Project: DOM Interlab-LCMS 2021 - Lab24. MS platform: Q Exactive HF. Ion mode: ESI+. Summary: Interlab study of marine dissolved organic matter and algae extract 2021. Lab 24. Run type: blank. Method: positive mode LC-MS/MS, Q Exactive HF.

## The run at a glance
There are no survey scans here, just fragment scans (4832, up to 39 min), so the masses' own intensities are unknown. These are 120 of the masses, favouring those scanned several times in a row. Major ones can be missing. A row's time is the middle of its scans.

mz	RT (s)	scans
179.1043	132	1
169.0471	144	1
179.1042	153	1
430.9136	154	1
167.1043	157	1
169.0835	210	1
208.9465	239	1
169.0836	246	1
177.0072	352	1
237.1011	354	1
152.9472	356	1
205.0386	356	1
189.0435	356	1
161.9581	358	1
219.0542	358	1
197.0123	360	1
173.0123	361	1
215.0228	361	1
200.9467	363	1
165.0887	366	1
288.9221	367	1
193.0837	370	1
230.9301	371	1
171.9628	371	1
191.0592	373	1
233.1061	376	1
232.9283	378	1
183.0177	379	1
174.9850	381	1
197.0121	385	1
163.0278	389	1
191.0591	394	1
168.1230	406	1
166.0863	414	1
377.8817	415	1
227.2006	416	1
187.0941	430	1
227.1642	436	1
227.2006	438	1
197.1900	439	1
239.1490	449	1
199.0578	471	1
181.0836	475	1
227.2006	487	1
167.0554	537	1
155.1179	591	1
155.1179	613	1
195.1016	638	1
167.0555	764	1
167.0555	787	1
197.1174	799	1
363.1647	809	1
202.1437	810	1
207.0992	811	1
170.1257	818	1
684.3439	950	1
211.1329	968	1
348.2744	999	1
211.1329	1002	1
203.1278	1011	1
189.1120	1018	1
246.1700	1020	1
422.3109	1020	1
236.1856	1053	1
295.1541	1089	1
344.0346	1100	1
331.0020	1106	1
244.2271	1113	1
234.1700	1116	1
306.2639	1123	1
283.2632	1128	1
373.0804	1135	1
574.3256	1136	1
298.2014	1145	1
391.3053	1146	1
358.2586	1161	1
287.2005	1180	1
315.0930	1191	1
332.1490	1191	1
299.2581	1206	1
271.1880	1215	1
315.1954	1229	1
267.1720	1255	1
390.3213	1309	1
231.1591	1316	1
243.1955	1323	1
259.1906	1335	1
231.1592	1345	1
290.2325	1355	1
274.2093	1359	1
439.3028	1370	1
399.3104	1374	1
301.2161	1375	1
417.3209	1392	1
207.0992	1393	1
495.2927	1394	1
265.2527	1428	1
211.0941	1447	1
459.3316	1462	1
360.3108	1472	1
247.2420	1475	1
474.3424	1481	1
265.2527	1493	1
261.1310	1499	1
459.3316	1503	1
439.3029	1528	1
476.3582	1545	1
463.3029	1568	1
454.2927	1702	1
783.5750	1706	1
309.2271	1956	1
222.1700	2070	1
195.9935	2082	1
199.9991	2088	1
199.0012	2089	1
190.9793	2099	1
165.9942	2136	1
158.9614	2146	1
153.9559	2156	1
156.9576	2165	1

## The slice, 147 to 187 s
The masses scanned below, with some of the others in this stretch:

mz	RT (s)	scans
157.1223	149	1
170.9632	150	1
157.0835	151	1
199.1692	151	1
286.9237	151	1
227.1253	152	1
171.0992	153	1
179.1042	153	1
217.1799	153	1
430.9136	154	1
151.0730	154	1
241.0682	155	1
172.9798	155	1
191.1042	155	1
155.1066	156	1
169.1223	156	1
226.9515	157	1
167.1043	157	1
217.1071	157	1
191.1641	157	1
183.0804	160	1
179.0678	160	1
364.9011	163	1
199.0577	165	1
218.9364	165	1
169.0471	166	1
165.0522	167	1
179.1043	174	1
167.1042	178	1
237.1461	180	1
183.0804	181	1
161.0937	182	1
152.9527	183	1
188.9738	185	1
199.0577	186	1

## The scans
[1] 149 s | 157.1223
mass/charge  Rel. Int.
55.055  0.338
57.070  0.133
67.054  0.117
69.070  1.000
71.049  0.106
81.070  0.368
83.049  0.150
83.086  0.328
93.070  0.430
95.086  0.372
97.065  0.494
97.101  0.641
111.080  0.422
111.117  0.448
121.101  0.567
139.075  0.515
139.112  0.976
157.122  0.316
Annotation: Fragments: 139.112 C9H15O+, 97.101 C7H13+, 69.070 C5H9+. C9H17O2+; most likely C9H16O2 as [M+H]+. No structure assigned. (p = 0.95). Likely class: Lactones.
Chance of each structure for C9H16O2 [M+H]+: Hept-trans-2-en-1-yl acetate, CCCCC=CCOC(C)=O, p=3%; hex-2-en-1-yl propanoate, CCCC=CCOC(=O)CC, p=3%; Delta-nonalactone, CCCCC1CCCC(=O)O1, p=3%; Allyl hexanoate, C=CCOC(=O)CCCCC, p=3%; not listed, p=88%

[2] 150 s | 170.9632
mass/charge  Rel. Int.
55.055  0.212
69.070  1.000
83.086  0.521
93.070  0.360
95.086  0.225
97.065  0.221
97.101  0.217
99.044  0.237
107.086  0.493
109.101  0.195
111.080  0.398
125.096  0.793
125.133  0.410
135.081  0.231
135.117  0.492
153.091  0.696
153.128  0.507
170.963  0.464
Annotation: Unknown.

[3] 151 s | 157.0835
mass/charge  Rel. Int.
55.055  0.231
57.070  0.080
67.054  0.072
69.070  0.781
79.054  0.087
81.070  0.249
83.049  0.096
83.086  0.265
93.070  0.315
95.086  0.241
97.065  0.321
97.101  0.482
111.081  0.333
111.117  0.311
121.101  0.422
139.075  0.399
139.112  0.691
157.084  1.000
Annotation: Peaks explained: 97.065 C6H9O+, 69.070 C5H9+. C6H14NaO3+; most likely C6H14O3 as [M+Na]+. No structure assigned.

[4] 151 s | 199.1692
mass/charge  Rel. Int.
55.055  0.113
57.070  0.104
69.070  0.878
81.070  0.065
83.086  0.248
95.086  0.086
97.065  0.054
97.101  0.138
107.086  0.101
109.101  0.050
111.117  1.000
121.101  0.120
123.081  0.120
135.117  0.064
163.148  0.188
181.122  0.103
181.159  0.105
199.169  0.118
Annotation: C12H23O2+; most likely C12H22O2 as [M+H]+. No structure assigned. (p = 0.71)

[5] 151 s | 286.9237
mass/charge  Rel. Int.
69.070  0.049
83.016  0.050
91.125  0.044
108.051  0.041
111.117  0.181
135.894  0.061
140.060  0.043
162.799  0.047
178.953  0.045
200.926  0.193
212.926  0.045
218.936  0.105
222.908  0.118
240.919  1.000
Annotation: Reads as inorganic or metal-containing ion. (p = 0.80)

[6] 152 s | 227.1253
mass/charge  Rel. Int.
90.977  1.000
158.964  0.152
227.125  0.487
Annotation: Ion formula C10H20NaO4+; adduct and structure open. Another ion of the same compound would help confirm this. Some main peaks are unassigned, so the spectrum may be mixed.

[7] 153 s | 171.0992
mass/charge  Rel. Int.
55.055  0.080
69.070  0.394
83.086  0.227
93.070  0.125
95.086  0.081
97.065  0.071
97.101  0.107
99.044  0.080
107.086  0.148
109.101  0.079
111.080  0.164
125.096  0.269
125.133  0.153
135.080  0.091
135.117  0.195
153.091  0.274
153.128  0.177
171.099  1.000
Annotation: By mass alone: 99.044 C5H7O2+, 97.065 C6H9O+.

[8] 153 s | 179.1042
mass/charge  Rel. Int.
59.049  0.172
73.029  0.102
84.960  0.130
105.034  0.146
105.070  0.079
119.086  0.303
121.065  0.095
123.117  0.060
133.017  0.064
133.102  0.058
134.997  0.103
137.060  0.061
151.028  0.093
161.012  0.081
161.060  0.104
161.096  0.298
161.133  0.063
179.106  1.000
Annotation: Ion formula C9H16NaO2+; adduct and structure open. Another ion of the same compound would help confirm this.

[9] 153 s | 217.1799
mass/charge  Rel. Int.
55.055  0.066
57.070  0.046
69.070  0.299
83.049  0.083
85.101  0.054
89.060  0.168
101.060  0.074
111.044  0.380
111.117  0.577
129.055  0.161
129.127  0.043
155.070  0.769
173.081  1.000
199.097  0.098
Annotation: C12H25O3+; most likely C12H24O3 as [M+H]+. No structure assigned.

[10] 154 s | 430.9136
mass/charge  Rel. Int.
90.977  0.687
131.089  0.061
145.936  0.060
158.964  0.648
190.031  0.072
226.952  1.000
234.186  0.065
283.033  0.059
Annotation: Reads as salt cluster ion. (p = 0.80)

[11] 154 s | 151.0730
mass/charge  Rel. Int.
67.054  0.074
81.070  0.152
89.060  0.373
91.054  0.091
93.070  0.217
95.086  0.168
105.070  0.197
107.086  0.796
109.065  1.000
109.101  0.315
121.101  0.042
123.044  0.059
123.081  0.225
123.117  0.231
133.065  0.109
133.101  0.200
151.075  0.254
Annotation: Fragment formulas: 123.081 C8H11O+, 109.065 C7H9O+, 107.086 C8H11+, 93.070 C7H9+. C9H11O2+; most likely C9H10O2 as [M+H]+. No structure assigned. (p = 0.78)

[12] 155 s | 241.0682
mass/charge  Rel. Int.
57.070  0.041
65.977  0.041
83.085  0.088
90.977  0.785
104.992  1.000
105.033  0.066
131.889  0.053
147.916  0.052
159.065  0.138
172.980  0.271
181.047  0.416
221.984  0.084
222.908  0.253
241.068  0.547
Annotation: Ion formula C9H14NaO6+; adduct and structure open.

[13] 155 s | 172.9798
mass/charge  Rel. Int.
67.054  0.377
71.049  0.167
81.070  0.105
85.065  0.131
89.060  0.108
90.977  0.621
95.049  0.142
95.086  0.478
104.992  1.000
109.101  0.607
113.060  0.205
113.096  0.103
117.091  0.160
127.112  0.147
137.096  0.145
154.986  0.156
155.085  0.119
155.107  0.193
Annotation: Unknown.

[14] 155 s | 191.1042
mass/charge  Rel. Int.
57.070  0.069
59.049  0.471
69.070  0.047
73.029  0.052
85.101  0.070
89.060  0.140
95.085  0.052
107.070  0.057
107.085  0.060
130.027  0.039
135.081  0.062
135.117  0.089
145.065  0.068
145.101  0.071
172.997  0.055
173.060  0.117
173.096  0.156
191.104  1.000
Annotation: Ion formula C10H16NaO2+; adduct and structure open. (p = 0.93)

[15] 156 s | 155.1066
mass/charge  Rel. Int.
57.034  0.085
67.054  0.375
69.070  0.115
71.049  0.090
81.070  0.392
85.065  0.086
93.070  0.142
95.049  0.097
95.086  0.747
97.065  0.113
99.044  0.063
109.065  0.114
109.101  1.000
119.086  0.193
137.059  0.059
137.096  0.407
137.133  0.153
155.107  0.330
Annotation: Ion formula C9H15O2+; adduct and structure open. (p = 1.00)

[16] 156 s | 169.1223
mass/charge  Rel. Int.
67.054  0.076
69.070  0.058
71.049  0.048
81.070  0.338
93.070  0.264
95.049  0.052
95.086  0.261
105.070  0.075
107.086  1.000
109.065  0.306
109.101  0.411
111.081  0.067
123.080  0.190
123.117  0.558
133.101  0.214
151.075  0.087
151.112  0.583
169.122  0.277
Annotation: Fragments: 151.112 C10H15O+, 107.086 C8H11+. C10H17O2+; most likely C10H16O2 as [M+H]+. No structure assigned. (p = 0.97)

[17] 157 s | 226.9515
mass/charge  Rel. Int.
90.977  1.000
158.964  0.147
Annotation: Reads as salt cluster ion. (p = 0.65)

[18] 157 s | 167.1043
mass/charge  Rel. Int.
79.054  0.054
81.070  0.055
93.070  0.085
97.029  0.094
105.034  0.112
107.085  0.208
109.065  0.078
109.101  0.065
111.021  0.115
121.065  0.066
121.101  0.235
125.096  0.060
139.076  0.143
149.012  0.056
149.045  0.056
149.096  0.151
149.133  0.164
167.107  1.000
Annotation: Ion formula C10H15O2+; adduct and structure open. (p = 0.92)

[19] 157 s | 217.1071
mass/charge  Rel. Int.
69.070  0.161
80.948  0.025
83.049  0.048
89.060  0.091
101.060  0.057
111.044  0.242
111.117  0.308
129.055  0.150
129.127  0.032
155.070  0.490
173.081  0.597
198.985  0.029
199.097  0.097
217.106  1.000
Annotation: Fragments: 173.081 C8H13O4+, 155.070 C8H11O3+, 111.117 C8H15+, 111.044 C6H7O2+. C10H17O5+; most likely C10H16O5 as [M+H]+. No structure assigned. (p = 0.81).
Chance of each structure: Lactone G (AA-DEG), O=C1CCCCC(=O)OCCOCCO1 as [M+H]+, p=48%; bis(2-hydroxyethyl) hexanedioate, O=C(CCCCC(=O)OCCO)OCCO as [M+H-H2O]+, p=8%; not listed, p=44%

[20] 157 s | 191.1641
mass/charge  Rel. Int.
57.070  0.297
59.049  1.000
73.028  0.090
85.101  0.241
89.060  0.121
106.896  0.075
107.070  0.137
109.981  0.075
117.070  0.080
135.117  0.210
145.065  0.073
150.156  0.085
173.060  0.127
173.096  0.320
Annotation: C10H23O3+; most likely C10H22O3 as [M+H]+. No structure assigned. (p = 0.91)

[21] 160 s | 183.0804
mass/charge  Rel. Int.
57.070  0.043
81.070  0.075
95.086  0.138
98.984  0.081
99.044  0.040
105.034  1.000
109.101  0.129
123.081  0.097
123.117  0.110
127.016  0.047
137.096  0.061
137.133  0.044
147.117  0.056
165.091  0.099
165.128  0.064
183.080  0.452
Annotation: C13H11O+; most likely C13H10O as [M+H]+. No structure assigned. (p = 0.98).
Chance of each structure for C13H10O [M+H]+: Benzophenone, O=C(c1ccccc1)c1ccccc1, p=36%; not listed, p=64%

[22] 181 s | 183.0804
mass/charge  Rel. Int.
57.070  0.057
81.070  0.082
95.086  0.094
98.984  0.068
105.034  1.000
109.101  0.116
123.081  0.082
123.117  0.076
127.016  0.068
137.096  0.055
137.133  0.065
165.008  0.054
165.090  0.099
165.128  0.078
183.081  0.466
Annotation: C13H11O+; most likely C13H10O as [M+H]+. No structure assigned. (p = 0.97).
Chance of each structure for C13H10O [M+H]+: Benzophenone, O=C(c1ccccc1)c1ccccc1, p=36%; not listed, p=64%

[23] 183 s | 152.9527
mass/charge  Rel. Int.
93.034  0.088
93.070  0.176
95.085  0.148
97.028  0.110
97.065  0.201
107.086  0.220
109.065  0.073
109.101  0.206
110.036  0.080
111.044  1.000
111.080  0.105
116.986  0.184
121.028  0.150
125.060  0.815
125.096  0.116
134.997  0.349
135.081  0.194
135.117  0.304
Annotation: Not annotated.

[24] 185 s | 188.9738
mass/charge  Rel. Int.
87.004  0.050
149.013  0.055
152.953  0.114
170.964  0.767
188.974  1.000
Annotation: Reads as inorganic or metal-containing ion. (p = 0.80)

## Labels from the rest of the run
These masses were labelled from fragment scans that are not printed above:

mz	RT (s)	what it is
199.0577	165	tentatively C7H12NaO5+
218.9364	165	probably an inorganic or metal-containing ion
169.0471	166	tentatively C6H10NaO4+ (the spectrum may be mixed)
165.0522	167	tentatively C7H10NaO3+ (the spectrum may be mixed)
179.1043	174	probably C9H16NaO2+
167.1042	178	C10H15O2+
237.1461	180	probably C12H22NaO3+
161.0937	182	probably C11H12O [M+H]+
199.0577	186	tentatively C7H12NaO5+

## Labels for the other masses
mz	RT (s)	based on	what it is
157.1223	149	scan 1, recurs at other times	probably C9H16O2 [M+H]+ (perhaps background, or a peak's tail)
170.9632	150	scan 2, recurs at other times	unknown (perhaps background, or a peak's tail)
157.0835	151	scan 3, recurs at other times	probably C6H14O3 [M+Na]+ (perhaps background, or a peak's tail)
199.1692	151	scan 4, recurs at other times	probably C12H22O2 [M+H]+ (perhaps background, or a peak's tail)
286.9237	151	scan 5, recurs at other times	probably an inorganic or metal-containing ion (perhaps background, or a peak's tail)
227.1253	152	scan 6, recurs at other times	probably C10H20NaO4+ (the spectrum may be mixed) (perhaps background, or a peak's tail)
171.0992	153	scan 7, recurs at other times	unknown (perhaps background, or a peak's tail)
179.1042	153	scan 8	probably C9H16NaO2+
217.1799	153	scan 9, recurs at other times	probably C12H24O3 [M+H]+ (perhaps background, or a peak's tail)
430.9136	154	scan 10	probably a salt cluster ion
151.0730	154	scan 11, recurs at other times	probably C9H10O2 [M+H]+ (perhaps background, or a peak's tail)
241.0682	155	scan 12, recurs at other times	probably C9H14NaO6+ (perhaps background, or a peak's tail)
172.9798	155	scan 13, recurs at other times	unknown (perhaps background, or a peak's tail)
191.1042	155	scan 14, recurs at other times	C10H16NaO2+ (perhaps background, or a peak's tail)
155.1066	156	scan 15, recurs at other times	C9H15O2+ (perhaps background, or a peak's tail)
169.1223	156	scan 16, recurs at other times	probably C10H16O2 [M+H]+ (perhaps background, or a peak's tail)
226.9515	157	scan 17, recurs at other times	probably a salt cluster ion (perhaps background, or a peak's tail)
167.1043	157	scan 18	C10H15O2+
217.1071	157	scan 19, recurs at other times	probably C10H16O5 [M+H]+ (perhaps background, or a peak's tail)
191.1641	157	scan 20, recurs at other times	probably C10H22O3 [M+H]+ (perhaps background, or a peak's tail)
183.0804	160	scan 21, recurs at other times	probably C13H10O [M+H]+ (perhaps background, or a peak's tail)
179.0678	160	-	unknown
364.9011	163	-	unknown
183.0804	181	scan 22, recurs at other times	probably C13H10O [M+H]+ (perhaps background, or a peak's tail)
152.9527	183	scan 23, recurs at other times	unknown (perhaps background, or a peak's tail)
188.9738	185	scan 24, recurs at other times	probably an inorganic or metal-containing ion (perhaps background, or a peak's tail)